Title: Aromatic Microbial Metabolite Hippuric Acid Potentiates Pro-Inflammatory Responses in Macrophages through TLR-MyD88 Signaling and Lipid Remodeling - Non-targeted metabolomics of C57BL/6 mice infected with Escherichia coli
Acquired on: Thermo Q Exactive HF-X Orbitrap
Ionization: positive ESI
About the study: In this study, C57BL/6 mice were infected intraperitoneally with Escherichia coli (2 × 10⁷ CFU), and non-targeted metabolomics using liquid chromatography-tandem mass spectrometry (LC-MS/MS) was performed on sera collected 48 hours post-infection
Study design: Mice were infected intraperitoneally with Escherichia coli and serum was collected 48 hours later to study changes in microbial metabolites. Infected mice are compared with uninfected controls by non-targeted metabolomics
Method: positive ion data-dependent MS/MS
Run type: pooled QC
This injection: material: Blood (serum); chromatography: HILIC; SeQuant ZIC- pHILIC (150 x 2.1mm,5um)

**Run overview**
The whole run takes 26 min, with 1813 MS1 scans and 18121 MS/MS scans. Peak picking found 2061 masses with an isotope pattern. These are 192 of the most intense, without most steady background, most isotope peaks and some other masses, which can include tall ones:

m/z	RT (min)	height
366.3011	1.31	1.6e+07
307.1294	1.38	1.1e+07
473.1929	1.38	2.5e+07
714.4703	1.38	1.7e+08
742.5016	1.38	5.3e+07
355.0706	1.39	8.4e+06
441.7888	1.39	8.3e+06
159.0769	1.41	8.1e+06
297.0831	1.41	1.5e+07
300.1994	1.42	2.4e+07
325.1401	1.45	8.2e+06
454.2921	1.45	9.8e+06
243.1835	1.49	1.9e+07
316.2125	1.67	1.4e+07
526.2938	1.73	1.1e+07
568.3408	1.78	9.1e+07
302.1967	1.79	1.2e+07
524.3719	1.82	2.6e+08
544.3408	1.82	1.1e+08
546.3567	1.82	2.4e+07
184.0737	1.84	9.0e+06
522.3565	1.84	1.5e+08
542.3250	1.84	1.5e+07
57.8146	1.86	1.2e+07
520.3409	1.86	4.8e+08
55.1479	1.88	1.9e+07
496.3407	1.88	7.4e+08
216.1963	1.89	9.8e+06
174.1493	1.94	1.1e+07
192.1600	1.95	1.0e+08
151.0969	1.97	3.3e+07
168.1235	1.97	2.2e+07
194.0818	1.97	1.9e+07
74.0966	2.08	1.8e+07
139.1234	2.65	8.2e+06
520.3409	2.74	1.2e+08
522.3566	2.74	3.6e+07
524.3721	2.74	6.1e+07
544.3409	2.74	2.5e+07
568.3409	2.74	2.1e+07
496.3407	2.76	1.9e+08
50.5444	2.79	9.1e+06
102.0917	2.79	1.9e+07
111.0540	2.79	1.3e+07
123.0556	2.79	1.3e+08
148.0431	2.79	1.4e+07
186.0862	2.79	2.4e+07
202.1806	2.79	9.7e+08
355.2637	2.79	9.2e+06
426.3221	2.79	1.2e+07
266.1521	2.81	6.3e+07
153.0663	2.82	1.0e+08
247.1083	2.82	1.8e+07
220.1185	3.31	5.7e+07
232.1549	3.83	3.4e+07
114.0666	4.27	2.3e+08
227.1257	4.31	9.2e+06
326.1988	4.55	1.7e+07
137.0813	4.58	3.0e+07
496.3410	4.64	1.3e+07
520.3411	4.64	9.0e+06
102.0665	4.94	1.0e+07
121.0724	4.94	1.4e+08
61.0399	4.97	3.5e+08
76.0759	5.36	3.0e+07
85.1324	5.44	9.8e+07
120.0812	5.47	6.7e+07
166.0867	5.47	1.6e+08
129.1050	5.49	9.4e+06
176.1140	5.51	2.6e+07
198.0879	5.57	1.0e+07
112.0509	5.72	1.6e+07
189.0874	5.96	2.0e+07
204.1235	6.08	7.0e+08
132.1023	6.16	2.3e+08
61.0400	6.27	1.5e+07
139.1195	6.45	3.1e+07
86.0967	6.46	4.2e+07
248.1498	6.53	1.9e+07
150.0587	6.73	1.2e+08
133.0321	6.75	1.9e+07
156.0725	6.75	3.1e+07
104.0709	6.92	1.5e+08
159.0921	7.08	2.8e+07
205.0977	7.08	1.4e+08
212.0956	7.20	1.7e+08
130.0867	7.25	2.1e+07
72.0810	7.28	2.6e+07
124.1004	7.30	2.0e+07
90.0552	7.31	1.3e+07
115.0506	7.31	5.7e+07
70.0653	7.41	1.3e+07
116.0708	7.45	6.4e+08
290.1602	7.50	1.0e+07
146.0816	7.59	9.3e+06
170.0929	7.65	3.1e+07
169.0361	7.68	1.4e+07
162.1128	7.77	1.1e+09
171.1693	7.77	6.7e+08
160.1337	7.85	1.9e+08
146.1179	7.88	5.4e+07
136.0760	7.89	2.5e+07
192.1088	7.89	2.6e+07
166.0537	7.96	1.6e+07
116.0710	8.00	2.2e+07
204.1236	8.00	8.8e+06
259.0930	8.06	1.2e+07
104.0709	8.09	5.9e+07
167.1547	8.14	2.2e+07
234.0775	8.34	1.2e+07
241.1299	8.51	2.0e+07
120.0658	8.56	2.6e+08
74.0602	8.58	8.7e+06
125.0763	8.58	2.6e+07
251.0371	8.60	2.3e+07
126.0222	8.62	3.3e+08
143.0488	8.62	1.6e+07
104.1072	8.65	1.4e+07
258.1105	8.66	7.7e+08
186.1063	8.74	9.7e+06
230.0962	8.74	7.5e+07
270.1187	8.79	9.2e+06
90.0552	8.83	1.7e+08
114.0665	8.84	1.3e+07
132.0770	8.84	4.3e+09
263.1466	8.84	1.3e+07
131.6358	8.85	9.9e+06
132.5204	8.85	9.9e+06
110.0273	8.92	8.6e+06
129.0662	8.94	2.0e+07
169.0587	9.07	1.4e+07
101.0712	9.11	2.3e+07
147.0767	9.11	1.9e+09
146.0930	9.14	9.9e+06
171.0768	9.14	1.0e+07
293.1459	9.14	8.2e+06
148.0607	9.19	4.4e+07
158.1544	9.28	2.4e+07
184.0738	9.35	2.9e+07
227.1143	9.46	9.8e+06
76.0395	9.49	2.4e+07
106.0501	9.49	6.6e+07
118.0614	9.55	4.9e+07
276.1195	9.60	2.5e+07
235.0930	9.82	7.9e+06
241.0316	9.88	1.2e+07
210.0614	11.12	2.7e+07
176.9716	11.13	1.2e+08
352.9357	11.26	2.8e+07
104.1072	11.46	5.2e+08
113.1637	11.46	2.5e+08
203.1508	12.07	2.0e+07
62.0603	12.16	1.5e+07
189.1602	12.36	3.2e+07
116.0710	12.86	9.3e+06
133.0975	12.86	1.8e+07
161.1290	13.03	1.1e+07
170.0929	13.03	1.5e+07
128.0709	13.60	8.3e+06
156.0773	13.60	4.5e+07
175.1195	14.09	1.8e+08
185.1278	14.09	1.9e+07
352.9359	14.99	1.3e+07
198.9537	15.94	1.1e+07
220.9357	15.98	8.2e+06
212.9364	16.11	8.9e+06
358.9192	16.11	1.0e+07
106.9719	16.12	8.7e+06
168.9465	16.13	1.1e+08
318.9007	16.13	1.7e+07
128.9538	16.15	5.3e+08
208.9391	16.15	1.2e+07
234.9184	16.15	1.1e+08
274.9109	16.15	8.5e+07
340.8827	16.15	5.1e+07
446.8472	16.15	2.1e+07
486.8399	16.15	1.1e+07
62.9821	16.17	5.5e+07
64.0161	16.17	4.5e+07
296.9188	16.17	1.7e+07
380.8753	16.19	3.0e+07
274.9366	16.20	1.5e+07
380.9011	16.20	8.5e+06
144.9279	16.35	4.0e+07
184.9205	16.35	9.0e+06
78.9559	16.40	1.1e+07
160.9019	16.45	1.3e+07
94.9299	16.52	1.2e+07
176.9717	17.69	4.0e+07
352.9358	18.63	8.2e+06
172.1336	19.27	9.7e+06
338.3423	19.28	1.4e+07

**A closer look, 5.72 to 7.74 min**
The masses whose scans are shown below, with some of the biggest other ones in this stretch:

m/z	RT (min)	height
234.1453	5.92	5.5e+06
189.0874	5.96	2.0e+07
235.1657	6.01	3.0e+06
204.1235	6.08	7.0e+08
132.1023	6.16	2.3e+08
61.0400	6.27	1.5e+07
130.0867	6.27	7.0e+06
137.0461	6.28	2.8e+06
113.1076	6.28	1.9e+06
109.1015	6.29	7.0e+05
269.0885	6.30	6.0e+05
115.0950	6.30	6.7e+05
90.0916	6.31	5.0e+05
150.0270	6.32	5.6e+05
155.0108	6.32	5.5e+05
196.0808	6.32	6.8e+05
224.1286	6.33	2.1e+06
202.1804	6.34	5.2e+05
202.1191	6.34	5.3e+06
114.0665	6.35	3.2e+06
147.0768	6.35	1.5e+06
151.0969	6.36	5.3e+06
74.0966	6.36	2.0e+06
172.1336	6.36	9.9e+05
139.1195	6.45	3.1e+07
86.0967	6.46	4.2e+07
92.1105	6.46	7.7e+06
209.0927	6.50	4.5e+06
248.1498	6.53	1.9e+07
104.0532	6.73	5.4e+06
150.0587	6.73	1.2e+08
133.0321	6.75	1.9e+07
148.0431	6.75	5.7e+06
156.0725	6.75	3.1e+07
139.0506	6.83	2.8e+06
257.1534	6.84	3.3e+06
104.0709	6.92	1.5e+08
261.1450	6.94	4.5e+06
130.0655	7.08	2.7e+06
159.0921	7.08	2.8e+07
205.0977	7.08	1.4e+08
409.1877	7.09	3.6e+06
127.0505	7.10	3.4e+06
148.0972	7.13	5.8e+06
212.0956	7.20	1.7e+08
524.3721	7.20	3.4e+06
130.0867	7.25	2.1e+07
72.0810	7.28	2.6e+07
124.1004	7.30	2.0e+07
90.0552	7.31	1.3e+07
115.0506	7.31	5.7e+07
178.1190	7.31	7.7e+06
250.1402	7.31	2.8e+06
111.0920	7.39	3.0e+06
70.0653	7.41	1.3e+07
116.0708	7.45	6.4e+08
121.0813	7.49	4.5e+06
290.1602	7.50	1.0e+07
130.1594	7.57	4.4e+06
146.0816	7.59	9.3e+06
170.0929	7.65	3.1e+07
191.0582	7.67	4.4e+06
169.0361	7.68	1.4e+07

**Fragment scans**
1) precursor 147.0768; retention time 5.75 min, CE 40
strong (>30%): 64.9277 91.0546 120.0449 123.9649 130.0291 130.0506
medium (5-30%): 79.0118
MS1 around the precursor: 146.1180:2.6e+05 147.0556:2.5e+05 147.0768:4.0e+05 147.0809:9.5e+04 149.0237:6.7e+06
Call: Best ion formula, uncertain: C5H11N2O3+. This scan alone may not settle the call. The spectrum may be mixed.

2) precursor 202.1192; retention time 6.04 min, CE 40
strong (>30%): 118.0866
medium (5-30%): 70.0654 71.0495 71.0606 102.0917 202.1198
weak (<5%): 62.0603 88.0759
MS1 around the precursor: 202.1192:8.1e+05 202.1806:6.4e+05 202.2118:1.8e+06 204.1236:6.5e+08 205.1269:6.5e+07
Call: Composition C8H16N3O3+; not identified further.
Annotated peaks:
  62.0603: C2H8NO+
  70.0654: C4H8N+
  71.0495: C4H7O+
  71.0606: C3H7N2+
  102.0917: C5H12NO+
  118.0866: C5H12NO2+ loss of C3H4N2O
  202.1198: precursor

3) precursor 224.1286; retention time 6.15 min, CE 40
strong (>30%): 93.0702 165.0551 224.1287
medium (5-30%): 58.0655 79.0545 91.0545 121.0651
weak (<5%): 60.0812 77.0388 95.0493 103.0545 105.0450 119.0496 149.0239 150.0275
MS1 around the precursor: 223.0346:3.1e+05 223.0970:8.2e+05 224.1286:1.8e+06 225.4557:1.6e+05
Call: Composition C12H18NO3+; not identified further.
Annotated peaks:
  58.0655: C3H8N+
  60.0812: C3H10N+
  77.0388: C6H5+
  79.0545: C6H7+
  91.0545: C7H7+
  93.0702: C7H9+
  95.0493: C6H7O+
  103.0545: C8H7+
  119.0496: C8H7O+
  121.0651: C8H9O+
  165.0551: C9H9O3+ loss of C3H9N
  224.1287: precursor
Chance of each structure for C12H18NO3 [M]+:
  tyrosine betaine, C[N+](C)(C)C(Cc1ccc(O)cc1)C(=O)O, p=10%
  C[N+](C)(C)CC(OC(=O)O)c1ccccc1 (in silico), p=5%
  something else, p=85%

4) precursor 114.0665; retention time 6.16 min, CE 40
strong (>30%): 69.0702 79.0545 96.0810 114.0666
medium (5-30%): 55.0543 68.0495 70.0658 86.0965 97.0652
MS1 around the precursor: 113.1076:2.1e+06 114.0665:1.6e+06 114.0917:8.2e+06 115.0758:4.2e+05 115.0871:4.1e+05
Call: Best ion formula, uncertain: C4H8N3O+. The call may need more than this one scan. The spectrum may be mixed.

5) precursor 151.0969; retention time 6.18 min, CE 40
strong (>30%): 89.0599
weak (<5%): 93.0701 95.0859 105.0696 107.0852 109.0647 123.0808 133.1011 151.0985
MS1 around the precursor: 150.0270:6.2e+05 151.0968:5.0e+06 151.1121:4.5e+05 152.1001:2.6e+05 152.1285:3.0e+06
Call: [M+H]+ of C6H14O4; a weak lead is Triethylene glycol, OCCOCCOCCO or something close to it. Likely class: Organooxygen compounds.
Annotated peaks:
  89.0599: C4H9O2+ loss of C2H6O2
  151.0985: precursor
Chance of each structure for C6H14O4 [M+H]+:
  Triethylene glycol, OCCOCCOCCO, p=46%
  something else, p=54%

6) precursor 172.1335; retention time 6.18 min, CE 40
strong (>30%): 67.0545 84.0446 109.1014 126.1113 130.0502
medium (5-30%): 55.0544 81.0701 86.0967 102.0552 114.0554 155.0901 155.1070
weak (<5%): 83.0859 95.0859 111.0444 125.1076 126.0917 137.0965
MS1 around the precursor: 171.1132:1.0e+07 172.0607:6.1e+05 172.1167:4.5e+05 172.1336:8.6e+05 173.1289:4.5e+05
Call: Ion C9H18NO2+, likely [M+H]+ of C9H17NO2; structure open. The spectrum may be mixed.
Annotated peaks:
  55.0544: C4H7+
  67.0545: C5H7+
  81.0701: C6H9+ loss of C3H9NO2
  83.0859: C6H11+ loss of C3H7NO2
  84.0446: C4H6NO+ loss of C5H12O
  86.0967: C5H12N+ loss of C4H6O2
  95.0859: C7H11+ loss of C2H7NO2
  102.0552: C4H8NO2+ loss of C5H10
  109.1014: C8H13+ loss of CH5NO2
  114.0554: C5H8NO2+ loss of C4H10
  126.0917: C7H12NO+ loss of C2H6O
  155.1070: C9H15O2+ loss of NH3

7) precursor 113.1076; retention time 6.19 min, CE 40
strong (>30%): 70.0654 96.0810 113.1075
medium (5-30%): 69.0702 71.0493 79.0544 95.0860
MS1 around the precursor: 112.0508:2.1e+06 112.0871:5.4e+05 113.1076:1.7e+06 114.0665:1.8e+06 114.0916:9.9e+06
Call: Composition C6H13N2+; not identified further.
Annotated peaks:
  69.0702: C5H9+ loss of CH4N2
  70.0654: C4H8N+ loss of C2H5N
  96.0810: C6H10N+ loss of NH3
  113.1075: precursor

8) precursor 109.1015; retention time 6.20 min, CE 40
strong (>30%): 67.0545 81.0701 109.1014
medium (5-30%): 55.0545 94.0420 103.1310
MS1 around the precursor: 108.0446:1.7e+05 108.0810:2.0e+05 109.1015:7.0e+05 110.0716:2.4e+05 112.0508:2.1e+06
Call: Composition C8H13+; not identified further.
Annotated peaks:
  55.0545: C4H7+ loss of C4H6
  67.0545: C5H7+ loss of C3H6
  81.0701: C6H9+ loss of C2H4
  109.1014: precursor
Chance of each structure for C8H14O [M+H-H2O]+:
  sulcatone, CC(=O)CCC=C(C)C, p=10%
  something else, p=90%

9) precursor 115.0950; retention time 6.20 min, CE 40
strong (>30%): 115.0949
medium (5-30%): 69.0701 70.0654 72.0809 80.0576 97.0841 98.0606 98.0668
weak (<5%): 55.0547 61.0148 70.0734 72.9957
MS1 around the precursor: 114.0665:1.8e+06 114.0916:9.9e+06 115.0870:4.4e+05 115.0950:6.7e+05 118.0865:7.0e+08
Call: Losses from the precursor: H2O to 97.0841, H2O + NH3 to 80.0576. The spectrum may be mixed.

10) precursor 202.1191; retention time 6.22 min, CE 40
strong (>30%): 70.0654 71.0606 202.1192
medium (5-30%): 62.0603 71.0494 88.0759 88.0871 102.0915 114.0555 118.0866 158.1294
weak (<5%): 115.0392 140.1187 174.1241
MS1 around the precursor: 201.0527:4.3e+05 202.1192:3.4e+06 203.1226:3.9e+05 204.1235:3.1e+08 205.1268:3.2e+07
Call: Tentative: 2-Oxo-5-(3,3-dimethylguanidine-1-yl)pentanoic acid (C8H15N3O3, [M+H]+), CN(C)C(=N)NCCCC(=O)C(=O)O, or a close isomer.
Annotated peaks:
  70.0654: C4H8N+
  71.0606: C3H7N2+
  88.0871: C3H10N3+
  114.0555: C5H8NO2+ loss of C3H8N2O
  115.0392: C5H7O3+ loss of C3H9N3
  140.1187: C7H14N3+ loss of CH2O3
  158.1294: C7H16N3O+ loss of CO2
  174.1241: C7H16N3O2+ loss of CO
  202.1192: precursor

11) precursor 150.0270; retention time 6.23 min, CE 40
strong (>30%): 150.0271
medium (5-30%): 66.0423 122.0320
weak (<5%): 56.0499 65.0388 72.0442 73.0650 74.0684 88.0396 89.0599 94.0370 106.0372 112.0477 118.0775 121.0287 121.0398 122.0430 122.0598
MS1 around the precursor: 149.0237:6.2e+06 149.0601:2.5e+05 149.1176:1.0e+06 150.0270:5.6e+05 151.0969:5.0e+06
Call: Losses from the precursor: CO to 122.0320, CO2 to 106.0372.

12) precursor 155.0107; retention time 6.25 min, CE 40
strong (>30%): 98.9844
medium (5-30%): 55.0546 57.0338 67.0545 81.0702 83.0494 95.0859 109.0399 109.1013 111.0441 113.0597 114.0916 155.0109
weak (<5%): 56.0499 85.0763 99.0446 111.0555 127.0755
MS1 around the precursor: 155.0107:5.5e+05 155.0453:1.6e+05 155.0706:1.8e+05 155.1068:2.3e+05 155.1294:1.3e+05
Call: Composition C3H8O5P+; not identified further.
Annotated peaks:
  57.0338: C3H5O+ loss of H3PO4
  98.9844: H4O4P+ loss of C3H4O
  155.0109: precursor

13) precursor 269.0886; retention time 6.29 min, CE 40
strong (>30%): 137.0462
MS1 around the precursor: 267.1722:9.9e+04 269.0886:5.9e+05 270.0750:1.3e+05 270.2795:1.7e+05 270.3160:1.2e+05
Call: Composition C10H13N4O5+; not identified further.
Annotated peaks:
  137.0462: C5H5N4O+
Chance of each structure for C10H12N4O5 [M+H]+:
  Inosine, O=c1nc[nH]c2c1ncn2C1OC(CO)C(O)C1O, p=16%
  Allopurinol riboside, OCC1OC(n2ncc3c(O)ncnc32)C(O)C1O, p=7%
  something else, p=77%

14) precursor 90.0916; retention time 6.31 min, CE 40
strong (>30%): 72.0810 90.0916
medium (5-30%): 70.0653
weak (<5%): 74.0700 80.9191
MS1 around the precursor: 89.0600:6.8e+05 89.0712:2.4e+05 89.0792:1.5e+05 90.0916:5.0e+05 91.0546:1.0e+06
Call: Composition C4H12NO+; not identified further. May be an in-source fragment.
Annotated peaks:
  72.0810: C4H10N+ loss of H2O
  90.0916: precursor

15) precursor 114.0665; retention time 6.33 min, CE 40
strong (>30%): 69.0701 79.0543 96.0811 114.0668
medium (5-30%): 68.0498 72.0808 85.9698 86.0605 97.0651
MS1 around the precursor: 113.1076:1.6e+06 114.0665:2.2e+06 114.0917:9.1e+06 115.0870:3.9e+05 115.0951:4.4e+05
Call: Composition C4H8N3O+; not identified further. This scan alone may not settle the call. The spectrum may be mixed.

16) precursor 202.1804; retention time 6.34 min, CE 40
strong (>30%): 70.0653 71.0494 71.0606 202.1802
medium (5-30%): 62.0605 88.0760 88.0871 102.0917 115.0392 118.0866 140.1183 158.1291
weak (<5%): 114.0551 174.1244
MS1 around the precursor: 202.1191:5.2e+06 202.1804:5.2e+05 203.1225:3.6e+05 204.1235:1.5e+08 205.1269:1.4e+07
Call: Composition C11H24NO2+; not identified further.
Annotated peaks:
  62.0605: C2H8NO+
  70.0653: C4H8N+
  71.0494: C4H7O+
  88.0760: C4H10NO+
  102.0917: C5H12NO+
  118.0866: C5H12NO2+ loss of C6H12
  202.1802: precursor

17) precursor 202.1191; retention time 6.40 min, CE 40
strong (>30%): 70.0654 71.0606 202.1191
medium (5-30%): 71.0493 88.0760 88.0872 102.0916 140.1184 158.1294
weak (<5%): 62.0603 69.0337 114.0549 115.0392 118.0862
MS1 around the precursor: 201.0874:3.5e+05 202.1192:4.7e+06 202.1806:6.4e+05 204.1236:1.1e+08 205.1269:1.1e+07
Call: Level 3: C8H15N3O3 | [M+H]+ | 2-Oxo-5-(3,3-dimethylguanidine-1-yl)pentanoic acid or isomer | CN(C)C(=N)NCCCC(=O)C(=O)O.
Annotated peaks:
  69.0337: C4H5O+
  70.0654: C4H8N+
  71.0606: C3H7N2+
  88.0872: C3H10N3+
  114.0549: C5H8NO2+ loss of C3H8N2O
  115.0392: C5H7O3+ loss of C3H9N3
  140.1184: C7H14N3+ loss of CH2O3
  158.1294: C7H16N3O+ loss of CO2
  202.1191: precursor

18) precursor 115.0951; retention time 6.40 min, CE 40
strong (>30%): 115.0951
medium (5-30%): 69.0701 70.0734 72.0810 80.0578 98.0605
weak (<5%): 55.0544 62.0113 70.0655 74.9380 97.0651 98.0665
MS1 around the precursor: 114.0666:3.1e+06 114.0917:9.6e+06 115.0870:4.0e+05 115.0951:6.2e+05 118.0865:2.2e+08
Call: Losses from the precursor: H2O + NH3 to 80.0578, CH3NO to 70.0734. The spectrum may be mixed.

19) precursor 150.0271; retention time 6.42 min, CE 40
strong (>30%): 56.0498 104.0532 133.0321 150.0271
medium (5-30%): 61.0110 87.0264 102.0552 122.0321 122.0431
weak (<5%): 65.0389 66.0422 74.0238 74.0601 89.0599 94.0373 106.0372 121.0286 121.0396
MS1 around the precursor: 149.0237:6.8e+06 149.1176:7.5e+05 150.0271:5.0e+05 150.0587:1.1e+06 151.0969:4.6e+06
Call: Losses from the precursor: CO to 122.0321. Low-mass fragments fit 74.0238 C2H4NO2+. The spectrum may be mixed.

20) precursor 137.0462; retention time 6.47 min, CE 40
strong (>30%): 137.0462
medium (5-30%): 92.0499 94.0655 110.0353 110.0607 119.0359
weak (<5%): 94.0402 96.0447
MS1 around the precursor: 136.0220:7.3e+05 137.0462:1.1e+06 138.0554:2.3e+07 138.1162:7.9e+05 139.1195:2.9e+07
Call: Ion C5H5N4O+, likely [M+H]+ of C5H4N4O; structure open.

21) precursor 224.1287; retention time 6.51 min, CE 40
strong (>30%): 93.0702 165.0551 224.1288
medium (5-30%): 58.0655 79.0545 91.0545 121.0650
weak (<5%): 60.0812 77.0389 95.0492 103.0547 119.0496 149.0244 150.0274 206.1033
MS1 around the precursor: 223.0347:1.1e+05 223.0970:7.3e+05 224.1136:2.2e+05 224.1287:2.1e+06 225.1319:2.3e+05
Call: Composition C12H18NO3+; not identified further.
Annotated peaks:
  58.0655: C3H8N+
  60.0812: C3H10N+
  77.0389: C6H5+
  79.0545: C6H7+
  91.0545: C7H7+
  93.0702: C7H9+
  95.0492: C6H7O+
  119.0496: C8H7O+
  121.0650: C8H9O+
  165.0551: C9H9O3+ loss of C3H9N
  224.1288: precursor
Chance of each structure for C12H18NO3 [M]+:
  tyrosine betaine, C[N+](C)(C)C(Cc1ccc(O)cc1)C(=O)O, p=10%
  C[N+](C)(C)CC(OC(=O)O)c1ccccc1 (in silico), p=5%
  something else, p=85%

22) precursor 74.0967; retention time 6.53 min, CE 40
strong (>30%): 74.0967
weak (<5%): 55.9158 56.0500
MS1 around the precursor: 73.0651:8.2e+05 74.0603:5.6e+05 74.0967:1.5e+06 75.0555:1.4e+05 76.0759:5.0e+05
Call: Composition C4H12N+; not identified further. This scan alone may not settle the call.

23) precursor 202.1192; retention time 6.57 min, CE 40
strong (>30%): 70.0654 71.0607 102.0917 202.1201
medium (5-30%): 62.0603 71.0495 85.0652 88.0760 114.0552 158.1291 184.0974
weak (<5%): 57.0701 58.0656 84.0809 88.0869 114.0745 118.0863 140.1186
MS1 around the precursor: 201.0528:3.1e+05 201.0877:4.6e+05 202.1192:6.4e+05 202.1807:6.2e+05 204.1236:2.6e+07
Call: Composition C8H16N3O3+; not identified further.
Annotated peaks:
  57.0701: C4H9+
  58.0656: C3H8N+
  62.0603: C2H8NO+
  70.0654: C4H8N+
  71.0495: C4H7O+
  71.0607: C3H7N2+
  84.0809: C5H10N+
  85.0652: C5H9O+
  88.0760: C4H10NO+
  88.0869: C3H10N3+
  102.0917: C5H12NO+
  114.0552: C5H8NO2+ loss of C3H8N2O
  118.0863: C5H12NO2+ loss of C3H4N2O
  140.1186: C7H14N3+ loss of CH2O3
  158.1291: C7H16N3O+ loss of CO2
  202.1201: precursor

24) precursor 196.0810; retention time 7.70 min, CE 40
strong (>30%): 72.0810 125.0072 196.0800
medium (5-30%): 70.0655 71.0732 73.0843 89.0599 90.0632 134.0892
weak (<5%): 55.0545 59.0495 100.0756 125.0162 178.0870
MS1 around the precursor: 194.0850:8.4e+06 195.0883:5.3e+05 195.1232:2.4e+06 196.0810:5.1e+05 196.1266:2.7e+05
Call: Low-mass fragments fit 89.0599 C4H9O2+, 72.0810 C4H10N+, 70.0655 C4H8N+.

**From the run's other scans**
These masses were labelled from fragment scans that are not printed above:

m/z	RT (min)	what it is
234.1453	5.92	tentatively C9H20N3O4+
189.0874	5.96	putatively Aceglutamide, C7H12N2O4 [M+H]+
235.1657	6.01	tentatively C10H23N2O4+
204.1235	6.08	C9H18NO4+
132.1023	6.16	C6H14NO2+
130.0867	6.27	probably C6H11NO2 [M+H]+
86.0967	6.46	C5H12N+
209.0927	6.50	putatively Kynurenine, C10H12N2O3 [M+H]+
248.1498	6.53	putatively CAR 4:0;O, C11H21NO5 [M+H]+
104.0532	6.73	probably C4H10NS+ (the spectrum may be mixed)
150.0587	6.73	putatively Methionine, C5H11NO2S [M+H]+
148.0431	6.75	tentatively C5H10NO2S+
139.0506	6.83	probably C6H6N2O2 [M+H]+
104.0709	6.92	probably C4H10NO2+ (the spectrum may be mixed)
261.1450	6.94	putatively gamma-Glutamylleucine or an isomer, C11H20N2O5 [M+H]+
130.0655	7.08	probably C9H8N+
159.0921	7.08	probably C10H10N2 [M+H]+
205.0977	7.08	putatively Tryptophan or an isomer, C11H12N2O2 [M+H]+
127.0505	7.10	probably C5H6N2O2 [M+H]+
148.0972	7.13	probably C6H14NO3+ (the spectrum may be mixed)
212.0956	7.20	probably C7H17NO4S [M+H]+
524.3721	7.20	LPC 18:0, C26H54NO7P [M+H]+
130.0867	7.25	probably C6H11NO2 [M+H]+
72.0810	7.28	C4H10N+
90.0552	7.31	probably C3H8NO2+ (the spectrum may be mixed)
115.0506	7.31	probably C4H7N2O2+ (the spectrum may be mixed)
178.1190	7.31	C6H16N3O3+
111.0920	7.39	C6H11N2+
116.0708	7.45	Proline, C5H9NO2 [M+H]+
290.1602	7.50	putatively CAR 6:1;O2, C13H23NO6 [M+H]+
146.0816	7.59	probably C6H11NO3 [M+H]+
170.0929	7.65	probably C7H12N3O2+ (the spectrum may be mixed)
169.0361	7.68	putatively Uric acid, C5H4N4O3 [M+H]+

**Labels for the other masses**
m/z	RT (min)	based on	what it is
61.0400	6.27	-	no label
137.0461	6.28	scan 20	probably C5H4N4O [M+H]+
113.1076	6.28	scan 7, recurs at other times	C6H13N2+ (perhaps background, or a peak's tail)
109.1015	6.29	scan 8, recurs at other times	C8H13+ (perhaps background, or a peak's tail)
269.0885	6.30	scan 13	C10H13N4O5+
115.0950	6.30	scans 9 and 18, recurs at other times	no label (perhaps background, or a peak's tail)
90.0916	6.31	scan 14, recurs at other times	C4H12NO+ (perhaps background, or a peak's tail)
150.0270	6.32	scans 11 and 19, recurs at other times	no label (perhaps background, or a peak's tail)
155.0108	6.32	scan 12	C3H8O5P+
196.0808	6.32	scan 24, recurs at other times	no label (perhaps background, or a peak's tail)
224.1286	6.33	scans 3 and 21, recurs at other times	C12H18NO3+ (perhaps background, or a peak's tail)
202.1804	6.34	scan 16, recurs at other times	C11H24NO2+ (perhaps background, or a peak's tail)
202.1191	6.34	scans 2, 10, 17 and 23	tentatively 2-Oxo-5-(3,3-dimethylguanidine-1-yl)pentanoic acid or an isomer, C8H15N3O3 [M+H]+
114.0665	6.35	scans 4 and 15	tentatively C4H8N3O+ (the spectrum may be mixed)
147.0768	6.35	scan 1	tentatively C5H11N2O3+ (the spectrum may be mixed)
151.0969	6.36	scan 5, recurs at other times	tentatively Triethylene glycol or an isomer, C6H14O4 [M+H]+, usually a lab contaminant (perhaps background, or a peak's tail)
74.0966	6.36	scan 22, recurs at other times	probably C4H12N+ (perhaps background, or a peak's tail)
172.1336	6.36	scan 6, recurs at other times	probably C9H17NO2 [M+H]+ (the spectrum may be mixed) (perhaps background, or a peak's tail)
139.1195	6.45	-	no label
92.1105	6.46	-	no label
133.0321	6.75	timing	probably [M+H-NH3]+ of the molecule that gives 150.0587 (putatively Methionine)
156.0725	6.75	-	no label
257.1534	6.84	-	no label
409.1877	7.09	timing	probably [2M+H]+ of the molecule that gives 205.0977 (putatively Tryptophan or an isomer)
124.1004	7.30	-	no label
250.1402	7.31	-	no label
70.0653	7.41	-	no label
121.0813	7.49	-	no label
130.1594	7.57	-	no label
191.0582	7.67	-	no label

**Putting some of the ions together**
- At 6.73 min, 2 masses probably come from one molecule, putatively Methionine (C5H11NO2S): 150.0587 [M+H]+ and 133.0321 [M+H-NH3]+.
- At 7.08 min, 2 masses probably come from one molecule, putatively Tryptophan or an isomer (C11H12N2O2): 205.0977 [M+H]+ and 409.1877 [2M+H]+.